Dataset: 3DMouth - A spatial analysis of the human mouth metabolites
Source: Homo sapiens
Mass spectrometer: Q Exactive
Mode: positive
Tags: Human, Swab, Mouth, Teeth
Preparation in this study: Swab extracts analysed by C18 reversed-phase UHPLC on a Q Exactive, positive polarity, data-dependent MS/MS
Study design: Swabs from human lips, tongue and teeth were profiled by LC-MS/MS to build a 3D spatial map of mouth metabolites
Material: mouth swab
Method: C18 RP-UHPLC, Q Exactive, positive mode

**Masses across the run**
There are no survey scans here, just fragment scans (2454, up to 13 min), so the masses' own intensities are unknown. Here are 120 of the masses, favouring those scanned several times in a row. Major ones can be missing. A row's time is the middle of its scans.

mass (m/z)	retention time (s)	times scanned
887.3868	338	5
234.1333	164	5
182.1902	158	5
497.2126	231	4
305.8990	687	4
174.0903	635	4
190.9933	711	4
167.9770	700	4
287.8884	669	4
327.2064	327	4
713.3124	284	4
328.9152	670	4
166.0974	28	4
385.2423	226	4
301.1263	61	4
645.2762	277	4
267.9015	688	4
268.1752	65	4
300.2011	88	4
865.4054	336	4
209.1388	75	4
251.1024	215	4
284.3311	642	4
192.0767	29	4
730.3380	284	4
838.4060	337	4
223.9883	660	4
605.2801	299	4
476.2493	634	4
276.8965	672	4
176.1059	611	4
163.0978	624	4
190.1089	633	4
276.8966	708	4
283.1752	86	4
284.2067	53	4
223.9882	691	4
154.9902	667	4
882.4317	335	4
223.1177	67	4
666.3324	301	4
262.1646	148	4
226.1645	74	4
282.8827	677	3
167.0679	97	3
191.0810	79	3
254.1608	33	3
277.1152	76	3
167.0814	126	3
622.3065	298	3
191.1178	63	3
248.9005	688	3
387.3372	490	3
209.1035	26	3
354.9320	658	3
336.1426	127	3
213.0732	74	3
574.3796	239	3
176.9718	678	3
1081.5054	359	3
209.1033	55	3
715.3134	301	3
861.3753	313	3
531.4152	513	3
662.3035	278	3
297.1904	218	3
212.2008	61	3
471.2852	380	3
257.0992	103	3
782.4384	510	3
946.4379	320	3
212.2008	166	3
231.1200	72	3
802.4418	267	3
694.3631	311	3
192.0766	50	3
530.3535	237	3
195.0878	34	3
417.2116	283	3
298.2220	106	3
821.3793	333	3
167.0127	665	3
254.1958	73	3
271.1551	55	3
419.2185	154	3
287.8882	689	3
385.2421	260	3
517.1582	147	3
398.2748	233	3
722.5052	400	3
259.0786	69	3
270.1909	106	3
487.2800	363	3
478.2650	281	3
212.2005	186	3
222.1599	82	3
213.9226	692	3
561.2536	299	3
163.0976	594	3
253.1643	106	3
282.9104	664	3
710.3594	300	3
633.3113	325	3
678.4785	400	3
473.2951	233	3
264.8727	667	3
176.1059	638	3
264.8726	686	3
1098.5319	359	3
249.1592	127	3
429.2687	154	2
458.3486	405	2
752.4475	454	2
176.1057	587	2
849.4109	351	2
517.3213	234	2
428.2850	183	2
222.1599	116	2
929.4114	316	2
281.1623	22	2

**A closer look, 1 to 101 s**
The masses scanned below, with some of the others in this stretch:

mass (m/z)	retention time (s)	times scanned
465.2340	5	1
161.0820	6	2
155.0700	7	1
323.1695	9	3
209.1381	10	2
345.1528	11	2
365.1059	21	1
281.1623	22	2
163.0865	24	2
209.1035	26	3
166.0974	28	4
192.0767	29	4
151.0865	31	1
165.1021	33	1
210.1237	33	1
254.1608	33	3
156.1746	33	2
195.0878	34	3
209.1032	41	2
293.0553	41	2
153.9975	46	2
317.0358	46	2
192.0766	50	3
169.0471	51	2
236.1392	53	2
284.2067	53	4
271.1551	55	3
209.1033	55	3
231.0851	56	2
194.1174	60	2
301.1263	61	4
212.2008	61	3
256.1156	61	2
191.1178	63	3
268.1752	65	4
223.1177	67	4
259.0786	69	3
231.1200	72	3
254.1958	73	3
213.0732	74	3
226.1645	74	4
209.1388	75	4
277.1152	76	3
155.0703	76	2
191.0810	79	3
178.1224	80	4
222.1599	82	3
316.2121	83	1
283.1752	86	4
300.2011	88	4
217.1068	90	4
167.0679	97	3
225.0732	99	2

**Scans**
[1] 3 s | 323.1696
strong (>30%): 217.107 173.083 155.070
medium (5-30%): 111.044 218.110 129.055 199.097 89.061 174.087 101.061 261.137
The ion is C14H27O8+. Estimated probability 0.98.

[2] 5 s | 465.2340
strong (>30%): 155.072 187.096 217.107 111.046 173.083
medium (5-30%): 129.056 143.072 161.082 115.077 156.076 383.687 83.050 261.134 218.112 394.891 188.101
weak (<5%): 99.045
Likely formula C21H36O11 ([M+H]+, ion C21H37O11+). Estimated probability 0.90.

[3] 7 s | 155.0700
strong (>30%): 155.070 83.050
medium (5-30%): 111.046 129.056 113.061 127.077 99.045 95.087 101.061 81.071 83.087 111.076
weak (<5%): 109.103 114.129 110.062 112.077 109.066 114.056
The ion is C8H11O3+. May be an in-source fragment. Estimated probability 0.91.

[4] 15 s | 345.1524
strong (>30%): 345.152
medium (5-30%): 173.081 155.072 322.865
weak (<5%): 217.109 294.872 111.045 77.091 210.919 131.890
The ion is C14H26NaO8+. This ion alone may not settle the call. Estimated probability 0.96.

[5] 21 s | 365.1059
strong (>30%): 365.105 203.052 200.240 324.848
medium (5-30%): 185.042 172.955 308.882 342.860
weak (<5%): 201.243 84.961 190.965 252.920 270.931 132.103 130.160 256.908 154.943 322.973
The ion is C12H22NaO11+. Estimated probability 0.91.

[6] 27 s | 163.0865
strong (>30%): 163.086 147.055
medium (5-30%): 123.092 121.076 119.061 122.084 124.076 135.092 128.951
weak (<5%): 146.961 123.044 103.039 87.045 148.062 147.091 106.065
The ion is C9H11N2O+. Estimated probability 0.99.

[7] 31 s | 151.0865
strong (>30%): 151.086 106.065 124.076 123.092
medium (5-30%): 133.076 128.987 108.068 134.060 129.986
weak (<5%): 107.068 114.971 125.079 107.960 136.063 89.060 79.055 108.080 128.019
Likely formula C8H10N2O ([M+H]+, ion C8H11N2O+). Estimated probability 0.94.

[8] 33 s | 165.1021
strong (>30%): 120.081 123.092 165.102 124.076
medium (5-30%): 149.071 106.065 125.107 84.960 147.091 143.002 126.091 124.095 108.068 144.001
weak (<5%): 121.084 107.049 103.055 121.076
The ion is C9H13N2O+. Estimated probability 0.97.

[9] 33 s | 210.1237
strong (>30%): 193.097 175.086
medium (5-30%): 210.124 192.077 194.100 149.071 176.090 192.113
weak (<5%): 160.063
Likely formula C10H15N3O2 ([M+H]+, ion C10H16N3O2+). Estimated probability 0.99.

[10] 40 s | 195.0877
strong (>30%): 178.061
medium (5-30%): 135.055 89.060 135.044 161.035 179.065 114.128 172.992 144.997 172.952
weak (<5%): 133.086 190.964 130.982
The ion is C8H11N4O2+. Estimated probability 1.00.
Structure candidates for C8H10N4O2 [M+H]+, most likely first: [3-(carbamoylamino)phenyl]urea, NC(=O)Nc1cccc(NC(N)=O)c1, p=0.38 | 3-(2-carbamoylhydrazinyl)benzamide, NC(=O)NNc1cccc(C(N)=O)c1, p=0.04 | none of these, p=0.58

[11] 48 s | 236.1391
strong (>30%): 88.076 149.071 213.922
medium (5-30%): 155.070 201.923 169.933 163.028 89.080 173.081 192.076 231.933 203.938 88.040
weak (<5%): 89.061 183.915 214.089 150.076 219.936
Likely formula C12H17N3O2 ([M+H]+, ion C12H18N3O2+). Estimated probability 0.94.
Structure candidates for C12H17N3O2 [M+H]+, most likely first: N-(3-amino-4-methylphenyl)morpholine-4-carboxamide, Cc1ccc(NC(=O)N2CCOCC2)cc1N, p=0.23 | N-(5-amino-2-methylphenyl)morpholine-4-carboxamide, Cc1ccc(N)cc1NC(=O)N1CCOCC1, p=0.05 | none of these, p=0.72

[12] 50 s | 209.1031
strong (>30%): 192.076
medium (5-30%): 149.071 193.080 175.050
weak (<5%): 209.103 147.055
The ion is C9H13N4O2+. Estimated probability 1.00.

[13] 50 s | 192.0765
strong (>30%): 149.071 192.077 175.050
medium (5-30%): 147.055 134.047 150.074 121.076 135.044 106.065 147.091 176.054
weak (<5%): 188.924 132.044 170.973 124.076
The ion is C9H10N3O2+. Estimated probability 1.00.

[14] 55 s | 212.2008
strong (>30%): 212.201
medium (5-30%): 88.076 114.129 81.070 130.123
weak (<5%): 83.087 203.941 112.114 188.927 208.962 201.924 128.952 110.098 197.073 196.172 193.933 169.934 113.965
Likely formula C13H25NO ([M+H]+, ion C13H26NO+). Estimated probability 0.93.
Structure candidates for C13H25NO [M+H]+, most likely first: N-cyclohexyl-N,4-dimethylpentanamide, CC(C)CCC(=O)N(C)C1CCCCC1, p=0.14 | none of these, p=0.86

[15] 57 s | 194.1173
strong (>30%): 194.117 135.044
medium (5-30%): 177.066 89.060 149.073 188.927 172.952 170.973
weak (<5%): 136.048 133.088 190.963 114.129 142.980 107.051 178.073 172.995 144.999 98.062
The ion is C11H16NO2+. Estimated probability 0.98.

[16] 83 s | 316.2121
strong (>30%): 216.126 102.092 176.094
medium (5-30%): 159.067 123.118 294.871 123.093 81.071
Likely formula C16H29NO5 ([M+H]+, ion C16H30NO5+). Estimated probability 0.98.
Structure candidates for C16H29NO5 [M+H]+, most likely first: COC(=O)CCC(=O)OCCN1C(C)(C)CC(O)CC1(C)C, p=0.37 | C=C(CC(=O)OC)OOCCN1C(C)(C)CC(O)CC1(C)C, p=0.04 | CC1(C)CC(O)CC(C)(C)N1CCOC(=O)CCCC(=O)O (in silico), p=0.03 | none of these, p=0.56

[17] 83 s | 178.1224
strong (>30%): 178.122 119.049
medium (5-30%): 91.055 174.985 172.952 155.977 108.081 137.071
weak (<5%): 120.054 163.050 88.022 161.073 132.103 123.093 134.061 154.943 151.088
The ion is C11H16NO+. Estimated probability 1.00.

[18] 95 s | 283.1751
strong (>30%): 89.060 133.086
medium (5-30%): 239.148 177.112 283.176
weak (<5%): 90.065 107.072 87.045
Putatively Hexaethylene glycol (C12H26O7, [M+H]+): OCCOCCOCCOCCOCCOCCO

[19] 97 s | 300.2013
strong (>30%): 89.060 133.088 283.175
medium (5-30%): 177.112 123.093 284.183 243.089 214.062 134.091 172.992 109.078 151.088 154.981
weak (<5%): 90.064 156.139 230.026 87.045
Appears at about the same time as scan 18, and together they fit one molecule, C12H26O7, as [M+H]+ there and [M+NH4]+ here. C12H26O7, seen as [M+NH4]+; assigned to Hexaethylene glycol, OCCOCCOCCOCCOCCOCCO. Estimated probability 0.91.
Structure candidates for C12H26O7 [M+NH4]+, most likely first: Hexaethylene glycol, OCCOCCOCCOCCOCCOCCO, p=0.91 | none of these, p=0.09

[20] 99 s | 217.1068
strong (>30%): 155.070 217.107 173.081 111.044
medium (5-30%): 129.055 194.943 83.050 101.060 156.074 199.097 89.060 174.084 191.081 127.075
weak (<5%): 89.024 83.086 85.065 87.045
The ion is C10H17O5+. Estimated probability 0.99.

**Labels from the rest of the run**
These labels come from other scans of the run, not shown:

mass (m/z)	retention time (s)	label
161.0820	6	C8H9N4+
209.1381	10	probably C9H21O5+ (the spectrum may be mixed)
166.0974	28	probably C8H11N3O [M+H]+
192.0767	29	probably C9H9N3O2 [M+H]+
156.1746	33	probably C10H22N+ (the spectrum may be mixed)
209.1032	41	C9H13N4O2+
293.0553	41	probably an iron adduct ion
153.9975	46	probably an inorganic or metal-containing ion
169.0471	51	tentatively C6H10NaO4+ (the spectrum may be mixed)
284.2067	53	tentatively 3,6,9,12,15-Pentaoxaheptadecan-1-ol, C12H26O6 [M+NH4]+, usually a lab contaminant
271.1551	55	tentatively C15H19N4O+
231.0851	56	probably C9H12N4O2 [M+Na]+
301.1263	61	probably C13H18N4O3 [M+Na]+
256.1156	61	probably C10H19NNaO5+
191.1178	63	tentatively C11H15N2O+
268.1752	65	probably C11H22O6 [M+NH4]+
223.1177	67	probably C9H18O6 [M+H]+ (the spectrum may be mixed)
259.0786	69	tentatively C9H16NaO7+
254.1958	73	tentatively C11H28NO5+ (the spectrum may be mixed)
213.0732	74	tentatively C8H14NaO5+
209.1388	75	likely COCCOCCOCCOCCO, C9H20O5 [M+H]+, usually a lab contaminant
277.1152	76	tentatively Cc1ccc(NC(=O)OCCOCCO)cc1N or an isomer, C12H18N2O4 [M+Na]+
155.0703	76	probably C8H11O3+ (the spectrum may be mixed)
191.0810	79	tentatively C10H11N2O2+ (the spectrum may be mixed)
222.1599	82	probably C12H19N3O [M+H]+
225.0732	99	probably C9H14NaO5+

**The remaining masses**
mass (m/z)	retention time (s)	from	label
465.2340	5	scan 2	probably C21H36O11 [M+H]+
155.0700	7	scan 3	C8H11O3+
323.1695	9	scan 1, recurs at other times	C14H27O8+ (perhaps background, or a peak's tail)
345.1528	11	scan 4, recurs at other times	probably C14H26NaO8+ (perhaps background, or a peak's tail)
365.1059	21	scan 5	C12H22NaO11+
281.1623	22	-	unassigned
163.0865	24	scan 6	C9H11N2O+
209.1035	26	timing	probably [M+NH4]+ of the molecule that gives 192.0767 (C9H9N3O2)
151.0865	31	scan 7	probably C8H10N2O [M+H]+
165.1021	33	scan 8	C9H13N2O+
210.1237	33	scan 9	probably C10H15N3O2 [M+H]+
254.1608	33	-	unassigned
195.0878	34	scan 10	C8H11N4O2+
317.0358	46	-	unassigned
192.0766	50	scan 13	C9H10N3O2+
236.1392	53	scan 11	probably C12H17N3O2 [M+H]+
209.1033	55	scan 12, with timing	probably [M+H]+ of the molecule that gives 231.0851 (C9H12N4O2)
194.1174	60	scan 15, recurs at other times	C11H16NO2+ (perhaps background, or a peak's tail)
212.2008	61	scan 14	probably C13H25NO [M+H]+
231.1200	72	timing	probably [M+Na]+ of the molecule that gives 209.1388 (likely COCCOCCOCCOCCO), usually a lab contaminant
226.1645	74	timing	probably [M+NH4]+ of the molecule that gives 209.1388 (likely COCCOCCOCCOCCO), usually a lab contaminant
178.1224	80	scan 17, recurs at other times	C11H16NO+ (perhaps background, or a peak's tail)
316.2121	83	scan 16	probably C16H29NO5 [M+H]+
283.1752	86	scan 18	putatively Hexaethylene glycol, C12H26O7 [M+H]+, usually a lab contaminant
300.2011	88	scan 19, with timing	probably [M+NH4]+ of the molecule that gives 283.1752 (putatively Hexaethylene glycol), usually a lab contaminant
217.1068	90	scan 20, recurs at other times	C10H17O5+ (perhaps background, or a peak's tail)
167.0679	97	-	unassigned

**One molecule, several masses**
- At 29 s, 2 masses probably come from one molecule, C9H9N3O2: 192.0767 [M+H]+ and 209.1035 [M+NH4]+.
- At 56 s, 2 masses probably come from one molecule, C9H12N4O2: 231.0851 [M+Na]+ and 209.1033 [M+H]+.
- At 75 s, 3 masses probably come from one molecule, likely COCCOCCOCCOCCO (C9H20O5), usually a lab contaminant: 209.1388 [M+H]+, 231.1200 [M+Na]+ and 226.1645 [M+NH4]+.
- At 86 s, 2 masses probably come from one molecule, putatively Hexaethylene glycol (C12H26O7), usually a lab contaminant: 283.1752 [M+H]+ and 300.2011 [M+NH4]+.